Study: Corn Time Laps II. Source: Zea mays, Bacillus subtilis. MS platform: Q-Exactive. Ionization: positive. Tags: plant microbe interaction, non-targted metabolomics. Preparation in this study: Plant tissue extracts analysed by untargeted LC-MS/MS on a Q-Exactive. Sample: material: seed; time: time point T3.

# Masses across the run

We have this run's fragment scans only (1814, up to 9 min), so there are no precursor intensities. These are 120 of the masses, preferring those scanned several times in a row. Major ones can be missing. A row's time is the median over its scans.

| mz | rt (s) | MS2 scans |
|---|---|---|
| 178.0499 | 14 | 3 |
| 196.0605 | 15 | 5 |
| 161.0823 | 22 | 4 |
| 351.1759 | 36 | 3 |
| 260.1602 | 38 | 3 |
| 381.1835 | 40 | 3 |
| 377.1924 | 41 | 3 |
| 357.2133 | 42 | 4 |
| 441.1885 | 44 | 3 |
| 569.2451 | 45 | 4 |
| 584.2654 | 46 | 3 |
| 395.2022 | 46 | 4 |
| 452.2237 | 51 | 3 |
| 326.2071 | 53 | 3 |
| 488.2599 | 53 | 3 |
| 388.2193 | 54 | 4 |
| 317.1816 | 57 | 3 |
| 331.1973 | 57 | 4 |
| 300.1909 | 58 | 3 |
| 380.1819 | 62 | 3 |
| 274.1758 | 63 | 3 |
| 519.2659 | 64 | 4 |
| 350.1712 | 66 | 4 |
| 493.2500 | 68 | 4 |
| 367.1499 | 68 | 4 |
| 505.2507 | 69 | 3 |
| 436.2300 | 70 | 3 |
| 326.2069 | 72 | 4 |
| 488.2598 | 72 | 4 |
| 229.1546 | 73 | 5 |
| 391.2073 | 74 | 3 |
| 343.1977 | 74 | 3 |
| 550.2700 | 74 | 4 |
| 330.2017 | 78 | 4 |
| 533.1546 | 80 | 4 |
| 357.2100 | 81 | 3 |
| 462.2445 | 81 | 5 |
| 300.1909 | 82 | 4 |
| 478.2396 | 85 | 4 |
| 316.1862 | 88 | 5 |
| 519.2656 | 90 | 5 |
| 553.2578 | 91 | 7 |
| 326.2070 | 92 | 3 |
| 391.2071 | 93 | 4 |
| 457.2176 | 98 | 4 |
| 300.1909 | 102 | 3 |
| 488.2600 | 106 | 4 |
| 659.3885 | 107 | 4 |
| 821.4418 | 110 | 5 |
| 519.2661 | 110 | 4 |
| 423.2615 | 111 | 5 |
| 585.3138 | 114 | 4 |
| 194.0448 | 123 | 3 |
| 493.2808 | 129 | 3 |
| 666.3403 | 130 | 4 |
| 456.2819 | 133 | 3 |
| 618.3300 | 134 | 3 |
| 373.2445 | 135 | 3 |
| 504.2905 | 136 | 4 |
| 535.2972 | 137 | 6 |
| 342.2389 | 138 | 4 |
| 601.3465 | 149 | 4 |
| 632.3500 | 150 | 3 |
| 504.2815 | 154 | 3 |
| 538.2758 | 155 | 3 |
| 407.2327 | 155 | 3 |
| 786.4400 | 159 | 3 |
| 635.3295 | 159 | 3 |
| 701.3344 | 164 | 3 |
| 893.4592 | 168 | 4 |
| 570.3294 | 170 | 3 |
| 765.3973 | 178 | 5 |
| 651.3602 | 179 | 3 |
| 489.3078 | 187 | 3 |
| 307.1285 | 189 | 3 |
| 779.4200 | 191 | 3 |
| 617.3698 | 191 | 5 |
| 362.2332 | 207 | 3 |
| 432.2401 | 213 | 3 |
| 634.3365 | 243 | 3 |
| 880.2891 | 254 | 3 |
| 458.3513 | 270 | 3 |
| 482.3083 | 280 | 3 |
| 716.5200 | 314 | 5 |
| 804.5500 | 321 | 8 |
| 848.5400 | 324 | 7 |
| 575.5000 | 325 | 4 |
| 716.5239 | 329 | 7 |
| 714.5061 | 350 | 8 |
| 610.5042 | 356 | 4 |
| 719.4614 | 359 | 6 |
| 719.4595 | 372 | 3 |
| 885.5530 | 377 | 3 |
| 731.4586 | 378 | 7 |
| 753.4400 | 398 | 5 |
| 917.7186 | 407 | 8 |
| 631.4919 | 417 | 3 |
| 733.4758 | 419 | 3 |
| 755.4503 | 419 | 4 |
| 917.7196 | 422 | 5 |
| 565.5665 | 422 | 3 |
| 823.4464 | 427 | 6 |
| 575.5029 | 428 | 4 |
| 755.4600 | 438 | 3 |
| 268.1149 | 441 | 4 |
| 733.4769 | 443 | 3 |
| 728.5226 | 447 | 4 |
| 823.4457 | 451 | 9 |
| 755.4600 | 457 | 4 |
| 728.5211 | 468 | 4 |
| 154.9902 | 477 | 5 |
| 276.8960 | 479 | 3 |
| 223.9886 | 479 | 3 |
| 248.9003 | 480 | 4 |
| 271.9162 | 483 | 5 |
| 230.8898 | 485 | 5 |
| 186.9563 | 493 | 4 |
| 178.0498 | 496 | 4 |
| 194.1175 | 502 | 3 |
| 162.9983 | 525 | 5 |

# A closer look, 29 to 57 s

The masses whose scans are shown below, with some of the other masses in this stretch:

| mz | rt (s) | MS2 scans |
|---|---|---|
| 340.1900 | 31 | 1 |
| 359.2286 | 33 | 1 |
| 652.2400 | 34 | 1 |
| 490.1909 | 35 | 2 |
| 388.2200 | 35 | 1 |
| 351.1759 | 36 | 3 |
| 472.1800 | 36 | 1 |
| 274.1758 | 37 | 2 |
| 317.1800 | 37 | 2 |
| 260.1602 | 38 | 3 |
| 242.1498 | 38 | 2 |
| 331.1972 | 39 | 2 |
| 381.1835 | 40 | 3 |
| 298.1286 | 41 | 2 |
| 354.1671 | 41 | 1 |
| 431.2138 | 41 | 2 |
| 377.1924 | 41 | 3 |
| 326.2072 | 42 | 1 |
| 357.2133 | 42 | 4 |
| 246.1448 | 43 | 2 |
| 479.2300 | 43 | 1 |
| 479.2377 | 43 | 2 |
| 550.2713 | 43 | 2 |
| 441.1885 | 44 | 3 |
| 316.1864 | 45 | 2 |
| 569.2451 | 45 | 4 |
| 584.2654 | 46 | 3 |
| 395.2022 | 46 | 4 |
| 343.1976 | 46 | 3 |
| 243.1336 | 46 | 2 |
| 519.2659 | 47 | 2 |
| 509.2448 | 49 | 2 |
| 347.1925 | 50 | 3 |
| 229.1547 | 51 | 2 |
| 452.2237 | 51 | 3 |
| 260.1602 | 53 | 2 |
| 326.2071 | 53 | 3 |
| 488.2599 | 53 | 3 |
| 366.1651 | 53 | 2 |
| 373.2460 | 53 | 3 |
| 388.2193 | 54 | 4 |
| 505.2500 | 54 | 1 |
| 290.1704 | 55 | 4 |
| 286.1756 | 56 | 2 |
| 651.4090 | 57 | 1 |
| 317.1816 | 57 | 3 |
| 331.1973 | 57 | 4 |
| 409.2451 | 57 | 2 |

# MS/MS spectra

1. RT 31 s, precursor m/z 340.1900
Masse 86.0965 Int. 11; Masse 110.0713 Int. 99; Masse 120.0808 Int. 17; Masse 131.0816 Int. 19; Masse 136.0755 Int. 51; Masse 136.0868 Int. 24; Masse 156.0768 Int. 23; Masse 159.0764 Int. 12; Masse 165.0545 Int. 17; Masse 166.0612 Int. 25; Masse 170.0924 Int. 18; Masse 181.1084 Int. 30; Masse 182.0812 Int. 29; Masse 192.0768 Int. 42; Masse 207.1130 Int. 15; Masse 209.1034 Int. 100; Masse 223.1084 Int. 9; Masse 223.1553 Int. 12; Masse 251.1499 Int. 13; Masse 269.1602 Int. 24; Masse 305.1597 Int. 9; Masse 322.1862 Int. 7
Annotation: Small ions: 120.0808 C8H10N+, 86.0965 C5H12N+. Commonly read as 120.0808 (phenylalanine immonium), though other structures fit.

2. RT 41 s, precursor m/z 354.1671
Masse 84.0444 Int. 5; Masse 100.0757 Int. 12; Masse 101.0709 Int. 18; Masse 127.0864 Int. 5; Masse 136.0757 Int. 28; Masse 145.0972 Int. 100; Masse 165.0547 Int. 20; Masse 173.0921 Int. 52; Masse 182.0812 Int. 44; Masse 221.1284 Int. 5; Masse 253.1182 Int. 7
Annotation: Likely formula C16H23N3O6 ([M+H]+, ion C16H24N3O6+). Likely class: Polypeptides.
Possible structures for C16H23N3O6 [M+H]+ (probability): Thr-Ala-Tyr, CC(NC(=O)C(N)C(C)O)C(=O)NC(Cc1ccc(O)cc1)C(=O)O (7%); Ala-Thr-Tyr, CC(N)C(=O)NC(C(=O)NC(Cc1ccc(O)cc1)C(=O)O)C(C)O (4%); none of these (89%)
Fragment ions: m/z 253.1182 C12H17N2O4+; m/z 221.1284 C12H17N2O2+; m/z 182.0812 C9H12NO3+; m/z 173.0921 C7H13N2O3+; m/z 165.0547 C9H9O3+; m/z 145.0972 C6H13N2O2+; m/z 136.0757 C8H10NO+; m/z 127.0864 C6H11N2O+; m/z 101.0709 C4H9N2O+; m/z 100.0757 C5H10NO+; m/z 84.0444 C4H6NO+

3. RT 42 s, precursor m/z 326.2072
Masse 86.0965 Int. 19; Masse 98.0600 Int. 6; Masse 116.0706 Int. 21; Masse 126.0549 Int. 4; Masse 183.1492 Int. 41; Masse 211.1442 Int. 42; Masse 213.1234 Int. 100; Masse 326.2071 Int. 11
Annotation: Likely formula C16H27N3O4 ([M+H]+, ion C16H28N3O4+).
Possible structures for C16H27N3O4 [M+H]+ (probability): Ile-Pro-Pro, CCC(C)C(N)C(=O)N1CCCC1C(=O)N1CCCC1C(=O)O (47%); Leu-Pro-Pro, CC(C)CC(N)C(=O)N1CCCC1C(=O)N1CCCC1C(=O)O (32%); none of these (21%)
Fragment ions: m/z 326.2071 C16H28N3O4+ (precursor); m/z 213.1234 C10H17N2O3+; m/z 211.1442 C11H19N2O2+; m/z 183.1492 C10H19N2O+; m/z 126.0549 C6H8NO2+; m/z 116.0706 C5H10NO2+; m/z 98.0600 C5H8NO+; m/z 86.0965 C5H12N+

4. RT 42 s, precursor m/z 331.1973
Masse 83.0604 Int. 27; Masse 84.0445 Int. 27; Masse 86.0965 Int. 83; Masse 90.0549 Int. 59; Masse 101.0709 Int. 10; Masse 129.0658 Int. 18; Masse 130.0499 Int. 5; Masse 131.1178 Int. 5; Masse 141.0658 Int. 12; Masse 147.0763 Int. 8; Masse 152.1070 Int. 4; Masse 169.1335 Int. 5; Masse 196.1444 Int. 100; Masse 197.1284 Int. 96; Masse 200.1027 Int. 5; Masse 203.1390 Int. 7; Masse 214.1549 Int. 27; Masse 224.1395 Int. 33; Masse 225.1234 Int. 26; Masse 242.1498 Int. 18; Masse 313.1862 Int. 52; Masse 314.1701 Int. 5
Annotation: Likely formula C14H26N4O5 ([M+H]+, ion C14H27N4O5+).
Possible structures for C14H26N4O5 [M+H]+ (probability): Gln-Leu-Ala, CC(C)CC(NC(=O)C(N)CCC(N)=O)C(=O)NC(C)C(=O)O (20%); none of these (80%)
Fragment ions: m/z 314.1701 C14H24N3O5+ (NH3 lost); m/z 313.1862 C14H25N4O4+ (H2O lost); m/z 242.1498 C11H20N3O3+ (C3H7NO2 lost); m/z 225.1234 C11H17N2O3+; m/z 224.1395 C11H18N3O2+; m/z 214.1549 C10H20N3O2+; m/z 203.1390 C9H19N2O3+; m/z 200.1027 C8H14N3O3+; m/z 197.1284 C10H17N2O2+; m/z 196.1444 C10H18N3O+; m/z 169.1335 C9H17N2O+; m/z 152.1070 C9H14NO+; m/z 147.0763 C5H11N2O3+; m/z 141.0658 C6H9N2O2+; m/z 131.1178 C6H15N2O+; m/z 130.0499 C5H8NO3+; m/z 129.0658 C5H9N2O2+; m/z 101.0709 C4H9N2O+; m/z 90.0549 C3H8NO2+; m/z 86.0965 C5H12N+; m/z 84.0445 C4H6NO+; m/z 83.0604 C4H7N2+

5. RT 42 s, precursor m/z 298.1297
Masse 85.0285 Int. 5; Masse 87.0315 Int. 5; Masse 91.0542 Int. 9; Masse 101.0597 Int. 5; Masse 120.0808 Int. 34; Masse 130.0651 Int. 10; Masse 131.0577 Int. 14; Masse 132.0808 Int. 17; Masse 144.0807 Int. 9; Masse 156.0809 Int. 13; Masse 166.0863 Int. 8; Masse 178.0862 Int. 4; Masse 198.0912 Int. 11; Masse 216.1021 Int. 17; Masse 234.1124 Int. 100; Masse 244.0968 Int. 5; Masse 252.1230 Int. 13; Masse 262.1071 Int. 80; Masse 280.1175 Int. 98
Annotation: Level 3: related to the [M+H]+ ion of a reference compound, O=CC(NC(Cc1ccccc1)C(=O)O)C(O)C(O)C(O)CO, with -CH2O (-30.0106 Da). Likely C14H19NO6, observed as [M+H]+. The formula is firmer than the structure.
Fragment ions: m/z 280.1175 C14H18NO5+ (H2O lost); m/z 262.1071 C14H16NO4+ (2 H2O lost); m/z 252.1230 C13H18NO4+ (CH2O2 lost); m/z 244.0968 C14H14NO3+ (3 H2O lost); m/z 234.1124 C13H16NO3+ (CH2O2 + H2O lost); m/z 216.1021 C13H14NO2+; m/z 198.0912 C13H12NO+; m/z 178.0862 C10H12NO2+; m/z 166.0863 C9H12NO2+; m/z 156.0809 C11H10N+; m/z 144.0807 C10H10N+; m/z 132.0808 C9H10N+; m/z 130.0651 C9H8N+; m/z 120.0808 C8H10N+; m/z 91.0542 C7H7+; m/z 85.0285 C4H5O2+

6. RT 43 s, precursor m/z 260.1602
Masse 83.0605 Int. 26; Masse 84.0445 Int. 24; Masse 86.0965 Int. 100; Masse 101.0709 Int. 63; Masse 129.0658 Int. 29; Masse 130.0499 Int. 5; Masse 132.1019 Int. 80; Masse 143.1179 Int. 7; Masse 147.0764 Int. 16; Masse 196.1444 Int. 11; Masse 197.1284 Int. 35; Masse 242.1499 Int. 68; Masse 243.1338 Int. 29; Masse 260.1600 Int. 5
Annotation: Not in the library, but it fragments like gamma-Glutamylleucine (CC(C)CC(NC(=O)CCC(N)C(=O)O)C(=O)O) offset by -0.9840 = +HN -O. Formula C11H21N3O4, [M+H]+. The link is tentative.
Fragment ions: m/z 260.1600 C11H22N3O4+ (precursor); m/z 243.1338 C11H19N2O4+ (NH3 lost); m/z 242.1499 C11H20N3O3+ (H2O lost); m/z 197.1284 C10H17N2O2+ (CH5NO2 lost); m/z 132.1019 C6H14NO2+; m/z 130.0499 C5H8NO3+; m/z 129.0658 C5H9N2O2+; m/z 101.0709 C4H9N2O+; m/z 86.0965 C5H12N+; m/z 84.0445 C4H6NO+; m/z 83.0605 C4H7N2+

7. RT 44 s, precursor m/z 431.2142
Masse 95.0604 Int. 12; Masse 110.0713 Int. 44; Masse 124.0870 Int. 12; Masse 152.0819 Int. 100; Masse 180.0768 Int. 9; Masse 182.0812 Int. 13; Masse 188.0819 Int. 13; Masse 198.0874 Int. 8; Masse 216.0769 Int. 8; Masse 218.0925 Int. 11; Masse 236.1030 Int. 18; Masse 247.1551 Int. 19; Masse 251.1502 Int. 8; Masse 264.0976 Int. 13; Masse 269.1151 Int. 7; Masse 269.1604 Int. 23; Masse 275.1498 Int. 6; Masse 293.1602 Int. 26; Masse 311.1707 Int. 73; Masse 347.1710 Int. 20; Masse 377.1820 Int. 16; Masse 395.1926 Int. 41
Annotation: Likely formula C18H30N4O8 ([M+H]+, ion C18H31N4O8+). Likely class: Carboxylic acids and derivatives.
Possible structures for C18H30N4O8 [M+H]+ (probability): CC(C)CC(NC(=O)C(Cc1c[nH]cn1)NCC1(O)OC(CO)C(O)C1O)C(=O)O (in silico) (10%); CC(C)CC(NC(=O)C(Cc1cnc[nH]1)NC1OC(CO)C(O)C(O)C1O)C(=O)O (6%); none of these (84%)
Fragment ions: m/z 395.1926 C18H27N4O6+ (2 H2O lost); m/z 377.1820 C18H25N4O5+ (3 H2O lost); m/z 275.1498 C13H23O6+; m/z 269.1604 C12H21N4O3+; m/z 264.0976 C14H16O5+•; m/z 251.1502 C12H19N4O2+; m/z 236.1030 C11H14N3O3+; m/z 218.0925 C11H12N3O2+; m/z 216.0769 C11H10N3O2+; m/z 198.0874 C8H12N3O3+; m/z 188.0819 C10H10N3O+; m/z 182.0812 C9H12NO3+; m/z 180.0768 C8H10N3O2+; m/z 152.0819 C7H10N3O+; m/z 124.0870 C6H10N3+; m/z 110.0713 C5H8N3+; m/z 95.0604 C5H7N2+

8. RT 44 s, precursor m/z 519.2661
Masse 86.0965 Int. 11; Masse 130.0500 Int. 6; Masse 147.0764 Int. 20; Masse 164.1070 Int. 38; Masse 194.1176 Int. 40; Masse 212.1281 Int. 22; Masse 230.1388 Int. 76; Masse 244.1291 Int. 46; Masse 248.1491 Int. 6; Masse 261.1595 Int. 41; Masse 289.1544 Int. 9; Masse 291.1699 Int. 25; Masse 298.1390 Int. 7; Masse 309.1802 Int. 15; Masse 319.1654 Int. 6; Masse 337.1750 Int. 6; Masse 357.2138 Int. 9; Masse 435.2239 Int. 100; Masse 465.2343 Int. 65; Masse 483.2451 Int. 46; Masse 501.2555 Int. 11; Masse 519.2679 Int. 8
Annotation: Likely formula C22H38N4O10 ([M+H]+, ion C22H39N4O10+).
Fragment ions: m/z 519.2679 C22H39N4O10+ (precursor); m/z 501.2555 C22H37N4O9+ (H2O lost); m/z 483.2451 C22H35N4O8+ (2 H2O lost); m/z 465.2343 C22H33N4O7+ (3 H2O lost); m/z 357.2138 C16H29N4O5+; m/z 337.1750 C17H25N2O5+; m/z 309.1802 C16H25N2O4+; m/z 298.1390 C13H20N3O5+; m/z 291.1699 C16H23N2O3+; m/z 261.1595 C15H21N2O2+; m/z 248.1491 C11H22NO5+; m/z 244.1291 C10H18N3O4+; m/z 230.1388 C11H20NO4+; m/z 212.1281 C11H18NO3+; m/z 194.1176 C11H16NO2+; m/z 164.1070 C10H14NO+; m/z 147.0764 C5H11N2O3+; m/z 130.0500 C5H8NO3+; m/z 86.0965 C5H12N+

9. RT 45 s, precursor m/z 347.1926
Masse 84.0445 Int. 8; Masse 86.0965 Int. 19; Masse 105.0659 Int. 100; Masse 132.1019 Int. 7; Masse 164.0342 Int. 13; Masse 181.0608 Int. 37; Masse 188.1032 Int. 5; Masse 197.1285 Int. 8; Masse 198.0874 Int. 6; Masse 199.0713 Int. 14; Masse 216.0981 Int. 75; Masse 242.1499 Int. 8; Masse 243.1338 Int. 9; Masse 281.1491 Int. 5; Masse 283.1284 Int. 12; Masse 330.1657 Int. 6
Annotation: Likely formula C14H26N4O6 ([M+H]+, ion C14H27N4O6+). Likely class: Carboxylic acids and derivatives.
Fragment ions: m/z 330.1657 C14H24N3O6+ (NH3 lost); m/z 283.1284 C13H19N2O5+; m/z 243.1338 C11H19N2O4+; m/z 242.1499 C11H20N3O3+; m/z 216.0981 C8H14N3O4+; m/z 199.0713 C8H11N2O4+; m/z 198.0874 C8H12N3O3+; m/z 197.1285 C10H17N2O2+; m/z 188.1032 C7H14N3O3+; m/z 181.0608 C8H9N2O3+; m/z 164.0342 C8H6NO3+; m/z 132.1019 C6H14NO2+; m/z 105.0659 C3H9N2O2+; m/z 86.0965 C5H12N+; m/z 84.0445 C4H6NO+

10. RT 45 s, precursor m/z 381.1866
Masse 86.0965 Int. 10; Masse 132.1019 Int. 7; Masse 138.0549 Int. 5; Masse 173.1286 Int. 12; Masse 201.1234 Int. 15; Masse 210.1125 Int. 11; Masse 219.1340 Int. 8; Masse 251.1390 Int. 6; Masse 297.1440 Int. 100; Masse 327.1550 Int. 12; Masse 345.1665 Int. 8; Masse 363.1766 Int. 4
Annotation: Likely formula C15H28N2O9 ([M+H]+, ion C15H29N2O9+). Likely class: Carboxylic acids and derivatives.
Fragment ions: m/z 363.1766 C15H27N2O8+ (H2O lost); m/z 345.1665 C15H25N2O7+ (2 H2O lost); m/z 327.1550 C15H23N2O6+ (3 H2O lost); m/z 297.1440 C14H21N2O5+; m/z 251.1390 C13H19N2O3+; m/z 219.1340 C9H19N2O4+; m/z 201.1234 C9H17N2O3+; m/z 173.1286 C8H17N2O2+; m/z 138.0549 C7H8NO2+; m/z 132.1019 C6H14NO2+; m/z 86.0965 C5H12N+

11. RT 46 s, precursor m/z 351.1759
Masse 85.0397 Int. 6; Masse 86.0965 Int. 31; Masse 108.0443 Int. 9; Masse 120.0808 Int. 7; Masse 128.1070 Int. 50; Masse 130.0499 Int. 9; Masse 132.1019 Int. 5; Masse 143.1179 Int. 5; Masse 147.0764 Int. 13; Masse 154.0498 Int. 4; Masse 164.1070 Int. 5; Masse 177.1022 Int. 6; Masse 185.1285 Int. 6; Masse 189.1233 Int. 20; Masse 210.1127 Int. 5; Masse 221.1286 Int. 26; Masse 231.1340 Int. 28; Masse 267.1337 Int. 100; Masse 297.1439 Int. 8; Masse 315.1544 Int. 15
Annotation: Likely formula C14H26N2O8 ([M+H]+, ion C14H27N2O8+). Likely class: Carboxylic acids and derivatives.
Fragment ions: m/z 315.1544 C14H23N2O6+ (2 H2O lost); m/z 297.1439 C14H21N2O5+ (3 H2O lost); m/z 267.1337 C13H19N2O4+; m/z 231.1340 C10H19N2O4+; m/z 221.1286 C12H17N2O2+; m/z 210.1127 C11H16NO3+; m/z 189.1233 C8H17N2O3+; m/z 185.1285 C9H17N2O2+; m/z 177.1022 C10H13N2O+; m/z 164.1070 C10H14NO+; m/z 154.0498 C7H8NO3+; m/z 147.0764 C5H11N2O3+; m/z 143.1179 C7H15N2O+; m/z 132.1019 C6H14NO2+; m/z 130.0499 C5H8NO3+; m/z 128.1070 C7H14NO+; m/z 120.0808 C8H10N+; m/z 108.0443 C6H6NO+; m/z 86.0965 C5H12N+; m/z 85.0397 C3H5N2O+

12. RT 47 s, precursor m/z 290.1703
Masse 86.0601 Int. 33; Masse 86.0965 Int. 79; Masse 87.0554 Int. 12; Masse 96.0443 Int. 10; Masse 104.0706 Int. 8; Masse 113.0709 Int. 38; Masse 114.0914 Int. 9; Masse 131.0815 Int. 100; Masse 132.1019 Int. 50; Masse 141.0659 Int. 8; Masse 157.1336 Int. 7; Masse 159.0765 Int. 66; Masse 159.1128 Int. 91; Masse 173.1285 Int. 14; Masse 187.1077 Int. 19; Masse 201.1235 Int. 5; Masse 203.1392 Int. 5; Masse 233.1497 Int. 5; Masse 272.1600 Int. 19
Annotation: Likely formula C12H23N3O5 ([M+H]+, ion C12H24N3O5+). Likely class: Carboxylic acids and derivatives.
Possible structures for C12H23N3O5 [M+H]+ (probability): Gly-Thr-Leu, CC(C)CC(NC(=O)C(NC(=O)CN)C(C)O)C(=O)O (12%); Ser-Ala-Leu, CC(C)CC(NC(=O)C(C)NC(=O)C(N)CO)C(=O)O (3%); none of these (85%)
Fragment ions: m/z 272.1600 C12H22N3O4+ (H2O lost); m/z 233.1497 C10H21N2O4+ (C2H3NO lost); m/z 203.1392 C9H19N2O3+ (C3H5NO2 lost); m/z 201.1235 C9H17N2O3+ (C3H7NO2 lost); m/z 187.1077 C8H15N2O3+; m/z 173.1285 C8H17N2O2+; m/z 159.1128 C7H15N2O2+; m/z 159.0765 C6H11N2O3+; m/z 157.1336 C8H17N2O+; m/z 141.0659 C6H9N2O2+; m/z 132.1019 C6H14NO2+; m/z 131.0815 C5H11N2O2+; m/z 114.0914 C6H12NO+; m/z 113.0709 C5H9N2O+; m/z 104.0706 C4H10NO2+; m/z 96.0443 C5H6NO+; m/z 87.0554 C3H7N2O+; m/z 86.0965 C5H12N+; m/z 86.0601 C4H8NO+

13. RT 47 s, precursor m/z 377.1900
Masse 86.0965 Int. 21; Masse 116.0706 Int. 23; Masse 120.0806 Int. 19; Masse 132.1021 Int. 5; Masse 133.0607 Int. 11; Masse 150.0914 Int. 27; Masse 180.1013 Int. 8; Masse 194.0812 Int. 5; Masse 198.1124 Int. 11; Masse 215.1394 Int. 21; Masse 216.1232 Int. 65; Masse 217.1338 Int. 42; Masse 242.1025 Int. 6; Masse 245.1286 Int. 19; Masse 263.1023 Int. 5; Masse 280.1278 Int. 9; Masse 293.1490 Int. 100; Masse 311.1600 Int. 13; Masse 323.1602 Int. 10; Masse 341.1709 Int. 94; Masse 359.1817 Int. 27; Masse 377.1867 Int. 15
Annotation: Likely formula C16H28N2O8 ([M+H]+, ion C16H29N2O8+). Likely class: Carboxylic acids and derivatives.
Possible structures for C16H28N2O8 [M+H]+ (probability): CC(C)C(NCC(=O)C(O)C(O)C(O)CO)C(=O)N1CCCC1C(=O)O (in silico) (9%); CC(C)C(NCC1(O)OC(CO)C(O)C1O)C(=O)N1CCCC1C(=O)O (in silico) (5%); none of these (86%)
Fragment ions: m/z 359.1817 C16H27N2O7+ (H2O lost); m/z 341.1709 C16H25N2O6+ (2 H2O lost); m/z 323.1602 C16H23N2O5+ (3 H2O lost); m/z 311.1600 C15H23N2O5+; m/z 293.1490 C15H21N2O4+; m/z 263.1023 C13H15N2O4+; m/z 245.1286 C14H17N2O2+; m/z 242.1025 C11H16NO5+; m/z 217.1338 C13H17N2O+; m/z 216.1232 C10H18NO4+; m/z 215.1394 C10H19N2O3+; m/z 198.1124 C10H16NO3+; m/z 194.0812 C10H12NO3+; m/z 180.1013 C10H14NO2+; m/z 150.0914 C9H12NO+; m/z 133.0607 C4H9N2O3+; m/z 132.1021 C6H14NO2+; m/z 120.0806 C8H10N+; m/z 116.0706 C5H10NO2+; m/z 86.0965 C5H12N+

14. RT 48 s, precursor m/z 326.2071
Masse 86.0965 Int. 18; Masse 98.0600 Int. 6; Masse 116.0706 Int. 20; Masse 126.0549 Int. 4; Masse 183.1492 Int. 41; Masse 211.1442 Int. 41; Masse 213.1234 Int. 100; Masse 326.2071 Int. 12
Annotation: Likely formula C16H27N3O4 ([M+H]+, ion C16H28N3O4+). Likely class: Polypeptides.
Possible structures for C16H27N3O4 [M+H]+ (probability): Ile-Pro-Pro, CCC(C)C(N)C(=O)N1CCCC1C(=O)N1CCCC1C(=O)O (47%); Leu-Pro-Pro, CC(C)CC(N)C(=O)N1CCCC1C(=O)N1CCCC1C(=O)O (32%); none of these (21%)
Fragment ions: m/z 326.2071 C16H28N3O4+ (precursor); m/z 213.1234 C10H17N2O3+; m/z 211.1442 C11H19N2O2+; m/z 183.1492 C10H19N2O+; m/z 126.0549 C6H8NO2+; m/z 116.0706 C5H10NO2+; m/z 98.0600 C5H8NO+; m/z 86.0965 C5H12N+

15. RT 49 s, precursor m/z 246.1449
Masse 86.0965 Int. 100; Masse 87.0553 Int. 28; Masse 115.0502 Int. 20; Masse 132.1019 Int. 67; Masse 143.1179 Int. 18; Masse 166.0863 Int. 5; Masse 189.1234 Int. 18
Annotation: Ion formula C10H20N3O4+; adduct and structure open. Likely class: Carboxylic acids and derivatives.
Fragment ions: m/z 189.1234 C8H17N2O3+ (C2H3NO lost); m/z 166.0863 C9H12NO2+; m/z 143.1179 C7H15N2O+; m/z 132.1019 C6H14NO2+; m/z 115.0502 C4H7N2O2+; m/z 87.0553 C3H7N2O+; m/z 86.0965 C5H12N+

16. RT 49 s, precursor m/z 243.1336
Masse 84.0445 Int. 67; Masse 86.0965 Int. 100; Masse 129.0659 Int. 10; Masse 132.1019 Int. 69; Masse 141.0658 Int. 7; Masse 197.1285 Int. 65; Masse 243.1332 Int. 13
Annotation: Ion formula C11H19N2O4+; adduct and structure open. Likely class: Carboxylic acids and derivatives.
Fragment ions: m/z 243.1332 C11H19N2O4+ (precursor); m/z 197.1285 C10H17N2O2+ (CH2O2 lost); m/z 141.0658 C6H9N2O2+; m/z 132.1019 C6H14NO2+; m/z 129.0659 C5H9N2O2+; m/z 86.0965 C5H12N+; m/z 84.0445 C4H6NO+

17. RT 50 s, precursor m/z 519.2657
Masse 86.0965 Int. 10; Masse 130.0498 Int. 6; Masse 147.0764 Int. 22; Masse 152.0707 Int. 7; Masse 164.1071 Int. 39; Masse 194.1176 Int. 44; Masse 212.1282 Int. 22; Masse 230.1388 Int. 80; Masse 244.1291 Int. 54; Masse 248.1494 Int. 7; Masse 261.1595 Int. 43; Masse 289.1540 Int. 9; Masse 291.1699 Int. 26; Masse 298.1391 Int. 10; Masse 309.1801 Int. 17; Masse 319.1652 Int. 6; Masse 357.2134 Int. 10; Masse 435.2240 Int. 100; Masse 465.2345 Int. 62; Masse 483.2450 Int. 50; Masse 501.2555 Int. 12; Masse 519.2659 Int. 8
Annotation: Likely formula C22H38N4O10 ([M+H]+, ion C22H39N4O10+).
Fragment ions: m/z 519.2659 C22H39N4O10+ (precursor); m/z 501.2555 C22H37N4O9+ (H2O lost); m/z 483.2450 C22H35N4O8+ (2 H2O lost); m/z 465.2345 C22H33N4O7+ (3 H2O lost); m/z 357.2134 C16H29N4O5+; m/z 309.1801 C16H25N2O4+; m/z 298.1391 C13H20N3O5+; m/z 291.1699 C16H23N2O3+; m/z 261.1595 C15H21N2O2+; m/z 248.1494 C11H22NO5+; m/z 244.1291 C10H18N3O4+; m/z 230.1388 C11H20NO4+; m/z 212.1282 C11H18NO3+; m/z 194.1176 C11H16NO2+; m/z 164.1071 C10H14NO+; m/z 152.0707 C8H10NO2+; m/z 147.0764 C5H11N2O3+; m/z 130.0498 C5H8NO3+; m/z 86.0965 C5H12N+

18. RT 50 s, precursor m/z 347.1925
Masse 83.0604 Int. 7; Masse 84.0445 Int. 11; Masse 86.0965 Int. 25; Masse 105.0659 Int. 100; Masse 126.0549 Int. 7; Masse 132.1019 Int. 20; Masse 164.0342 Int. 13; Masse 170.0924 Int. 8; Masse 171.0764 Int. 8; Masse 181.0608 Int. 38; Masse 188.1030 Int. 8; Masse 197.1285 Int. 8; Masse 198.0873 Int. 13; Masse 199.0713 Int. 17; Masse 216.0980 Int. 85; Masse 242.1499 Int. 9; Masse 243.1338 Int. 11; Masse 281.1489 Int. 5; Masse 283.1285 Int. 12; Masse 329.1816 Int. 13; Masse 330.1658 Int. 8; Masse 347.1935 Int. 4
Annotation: Likely formula C14H26N4O6 ([M+H]+, ion C14H27N4O6+). Likely class: Carboxylic acids and derivatives.
Fragment ions: m/z 347.1935 C14H27N4O6+ (precursor); m/z 330.1658 C14H24N3O6+ (NH3 lost); m/z 329.1816 C14H25N4O5+ (H2O lost); m/z 283.1285 C13H19N2O5+; m/z 243.1338 C11H19N2O4+; m/z 242.1499 C11H20N3O3+; m/z 216.0980 C8H14N3O4+; m/z 199.0713 C8H11N2O4+; m/z 198.0873 C8H12N3O3+; m/z 197.1285 C10H17N2O2+; m/z 188.1030 C7H14N3O3+; m/z 181.0608 C8H9N2O3+; m/z 171.0764 C7H11N2O3+; m/z 170.0924 C7H12N3O2+; m/z 164.0342 C8H6NO3+; m/z 132.1019 C6H14NO2+; m/z 126.0549 C6H8NO2+; m/z 105.0659 C3H9N2O2+; m/z 86.0965 C5H12N+; m/z 84.0445 C4H6NO+; m/z 83.0604 C4H7N2+

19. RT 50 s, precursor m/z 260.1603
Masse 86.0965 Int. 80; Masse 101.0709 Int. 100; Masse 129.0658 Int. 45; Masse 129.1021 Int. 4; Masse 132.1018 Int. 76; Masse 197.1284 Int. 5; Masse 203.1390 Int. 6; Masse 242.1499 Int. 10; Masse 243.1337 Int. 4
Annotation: Ion formula C11H22N3O4+; adduct and structure open. Likely class: Carboxylic acids and derivatives.
Fragment ions: m/z 243.1337 C11H19N2O4+ (NH3 lost); m/z 242.1499 C11H20N3O3+ (H2O lost); m/z 203.1390 C9H19N2O3+ (C2H3NO lost); m/z 197.1284 C10H17N2O2+ (CH5NO2 lost); m/z 132.1018 C6H14NO2+; m/z 129.1021 C6H13N2O+; m/z 129.0658 C5H9N2O2+; m/z 101.0709 C4H9N2O+; m/z 86.0965 C5H12N+

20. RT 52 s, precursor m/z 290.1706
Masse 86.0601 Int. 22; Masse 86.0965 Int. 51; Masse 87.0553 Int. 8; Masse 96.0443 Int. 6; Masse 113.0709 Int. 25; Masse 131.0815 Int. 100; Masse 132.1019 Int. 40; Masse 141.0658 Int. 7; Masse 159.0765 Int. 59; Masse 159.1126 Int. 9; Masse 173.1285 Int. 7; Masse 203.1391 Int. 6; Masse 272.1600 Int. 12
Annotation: Likely formula C12H23N3O5 ([M+H]+, ion C12H24N3O5+). Likely class: Carboxylic acids and derivatives.
Possible structures for C12H23N3O5 [M+H]+ (probability): Gly-Thr-Leu, CC(C)CC(NC(=O)C(NC(=O)CN)C(C)O)C(=O)O (12%); Ser-Ala-Leu, CC(C)CC(NC(=O)C(C)NC(=O)C(N)CO)C(=O)O (3%); none of these (85%)
Fragment ions: m/z 272.1600 C12H22N3O4+ (H2O lost); m/z 203.1391 C9H19N2O3+ (C3H5NO2 lost); m/z 173.1285 C8H17N2O2+; m/z 159.1126 C7H15N2O2+; m/z 159.0765 C6H11N2O3+; m/z 141.0658 C6H9N2O2+; m/z 132.1019 C6H14NO2+; m/z 131.0815 C5H11N2O2+; m/z 113.0709 C5H9N2O+; m/z 96.0443 C5H6NO+; m/z 87.0553 C3H7N2O+; m/z 86.0965 C5H12N+; m/z 86.0601 C4H8NO+

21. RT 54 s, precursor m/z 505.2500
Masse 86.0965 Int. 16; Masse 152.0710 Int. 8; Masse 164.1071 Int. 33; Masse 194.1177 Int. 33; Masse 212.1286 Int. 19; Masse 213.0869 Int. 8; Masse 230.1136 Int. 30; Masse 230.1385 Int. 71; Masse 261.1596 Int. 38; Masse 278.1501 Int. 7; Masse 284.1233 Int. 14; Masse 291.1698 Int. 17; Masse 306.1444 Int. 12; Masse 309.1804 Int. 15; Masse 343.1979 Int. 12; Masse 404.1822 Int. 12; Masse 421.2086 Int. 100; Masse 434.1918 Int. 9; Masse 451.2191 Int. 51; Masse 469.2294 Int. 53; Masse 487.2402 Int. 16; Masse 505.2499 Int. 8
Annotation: Likely formula C21H36N4O10 ([M+H]+, ion C21H37N4O10+).
Fragment ions: m/z 505.2499 C21H37N4O10+ (precursor); m/z 487.2402 C21H35N4O9+ (H2O lost); m/z 469.2294 C21H33N4O8+ (2 H2O lost); m/z 451.2191 C21H31N4O7+ (3 H2O lost); m/z 434.1918 C21H28N3O7+; m/z 404.1822 C20H26N3O6+; m/z 343.1979 C15H27N4O5+; m/z 309.1804 C16H25N2O4+; m/z 306.1444 C17H22O5+•; m/z 291.1698 C16H23N2O3+; m/z 284.1233 C12H18N3O5+; m/z 278.1501 C14H20N3O3+; m/z 261.1596 C15H21N2O2+; m/z 230.1385 C11H20NO4+; m/z 230.1136 C9H16N3O4+; m/z 213.0869 C9H13N2O4+; m/z 212.1286 C11H18NO3+; m/z 194.1177 C11H16NO2+; m/z 164.1071 C10H14NO+; m/z 152.0710 C8H10NO2+; m/z 86.0965 C5H12N+

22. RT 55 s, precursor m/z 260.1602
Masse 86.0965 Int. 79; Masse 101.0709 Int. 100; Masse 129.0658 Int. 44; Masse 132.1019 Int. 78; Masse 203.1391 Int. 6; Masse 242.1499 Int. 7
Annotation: Ion formula C11H22N3O4+; adduct and structure open. Likely class: Carboxylic acids and derivatives.
Fragment ions: m/z 242.1499 C11H20N3O3+ (H2O lost); m/z 203.1391 C9H19N2O3+ (C2H3NO lost); m/z 132.1019 C6H14NO2+; m/z 129.0658 C5H9N2O2+; m/z 101.0709 C4H9N2O+; m/z 86.0965 C5H12N+

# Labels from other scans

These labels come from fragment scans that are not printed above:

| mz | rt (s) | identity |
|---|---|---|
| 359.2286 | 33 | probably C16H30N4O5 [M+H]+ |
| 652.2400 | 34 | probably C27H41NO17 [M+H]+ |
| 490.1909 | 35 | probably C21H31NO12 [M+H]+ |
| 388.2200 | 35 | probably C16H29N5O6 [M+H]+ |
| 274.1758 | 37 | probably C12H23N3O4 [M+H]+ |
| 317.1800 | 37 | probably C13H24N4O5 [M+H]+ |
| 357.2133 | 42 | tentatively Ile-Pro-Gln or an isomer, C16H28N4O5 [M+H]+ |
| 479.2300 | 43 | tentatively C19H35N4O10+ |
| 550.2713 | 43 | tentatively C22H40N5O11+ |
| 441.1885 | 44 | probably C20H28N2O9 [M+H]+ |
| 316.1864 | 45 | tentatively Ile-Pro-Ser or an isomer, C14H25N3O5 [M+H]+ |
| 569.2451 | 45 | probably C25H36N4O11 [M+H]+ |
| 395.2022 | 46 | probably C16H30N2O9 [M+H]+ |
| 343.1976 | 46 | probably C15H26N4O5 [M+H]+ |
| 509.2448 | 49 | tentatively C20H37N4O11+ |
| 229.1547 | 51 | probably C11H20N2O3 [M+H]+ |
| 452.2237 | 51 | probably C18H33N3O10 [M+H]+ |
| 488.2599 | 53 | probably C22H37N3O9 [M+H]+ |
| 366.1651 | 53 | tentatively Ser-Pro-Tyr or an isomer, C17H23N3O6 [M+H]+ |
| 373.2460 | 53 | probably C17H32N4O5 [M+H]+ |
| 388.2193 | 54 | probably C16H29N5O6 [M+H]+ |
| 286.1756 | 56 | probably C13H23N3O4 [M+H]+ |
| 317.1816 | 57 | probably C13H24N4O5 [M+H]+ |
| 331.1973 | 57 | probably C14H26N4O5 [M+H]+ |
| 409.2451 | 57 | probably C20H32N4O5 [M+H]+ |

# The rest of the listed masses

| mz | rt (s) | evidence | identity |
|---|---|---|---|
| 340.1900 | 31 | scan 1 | not assigned |
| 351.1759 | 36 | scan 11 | probably C14H26N2O8 [M+H]+ |
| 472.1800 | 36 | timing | probably [M+H-H2O]+ of the molecule that gives 490.1909 (C21H31NO12) |
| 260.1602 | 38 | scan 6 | probably C11H21N3O4 [M+H]+ |
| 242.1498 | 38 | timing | probably [M+H-H2O]+ of the molecule that gives 260.1602 (C11H21N3O4) |
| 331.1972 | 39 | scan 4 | probably C14H26N4O5 [M+H]+ |
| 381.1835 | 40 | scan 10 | probably C15H28N2O9 [M+H]+ |
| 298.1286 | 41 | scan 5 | probably C14H19NO6 [M+H]+ |
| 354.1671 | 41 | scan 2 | probably C16H23N3O6 [M+H]+ |
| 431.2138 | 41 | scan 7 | probably C18H30N4O8 [M+H]+ |
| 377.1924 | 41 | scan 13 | probably C16H28N2O8 [M+H]+ |
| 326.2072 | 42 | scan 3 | probably C16H27N3O4 [M+H]+ |
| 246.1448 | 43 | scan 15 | C10H20N3O4+ |
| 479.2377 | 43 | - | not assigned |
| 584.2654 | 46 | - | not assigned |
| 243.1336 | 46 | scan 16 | C11H19N2O4+ |
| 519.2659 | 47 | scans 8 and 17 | probably C22H38N4O10 [M+H]+ |
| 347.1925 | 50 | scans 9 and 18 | probably C14H26N4O6 [M+H]+ |
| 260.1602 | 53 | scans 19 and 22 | C11H22N3O4+ |
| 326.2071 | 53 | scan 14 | probably C16H27N3O4 [M+H]+ |
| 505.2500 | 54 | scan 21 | probably C21H36N4O10 [M+H]+ |
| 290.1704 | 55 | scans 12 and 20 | probably C12H23N3O5 [M+H]+ |
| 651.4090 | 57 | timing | probably [2M+H]+ of the molecule that gives 326.2071 (C16H27N3O4) |

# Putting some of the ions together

- At 35 s, 2 masses probably come from one molecule, C21H31NO12: 490.1909 [M+H]+ and 472.1800 [M+H-H2O]+.
- At 38 s, 2 masses probably come from one molecule, C11H21N3O4: 260.1602 [M+H]+ and 242.1498 [M+H-H2O]+.
- At 53 s, 2 masses probably come from one molecule, C16H27N3O4: 326.2071 [M+H]+ and 651.4090 [2M+H]+.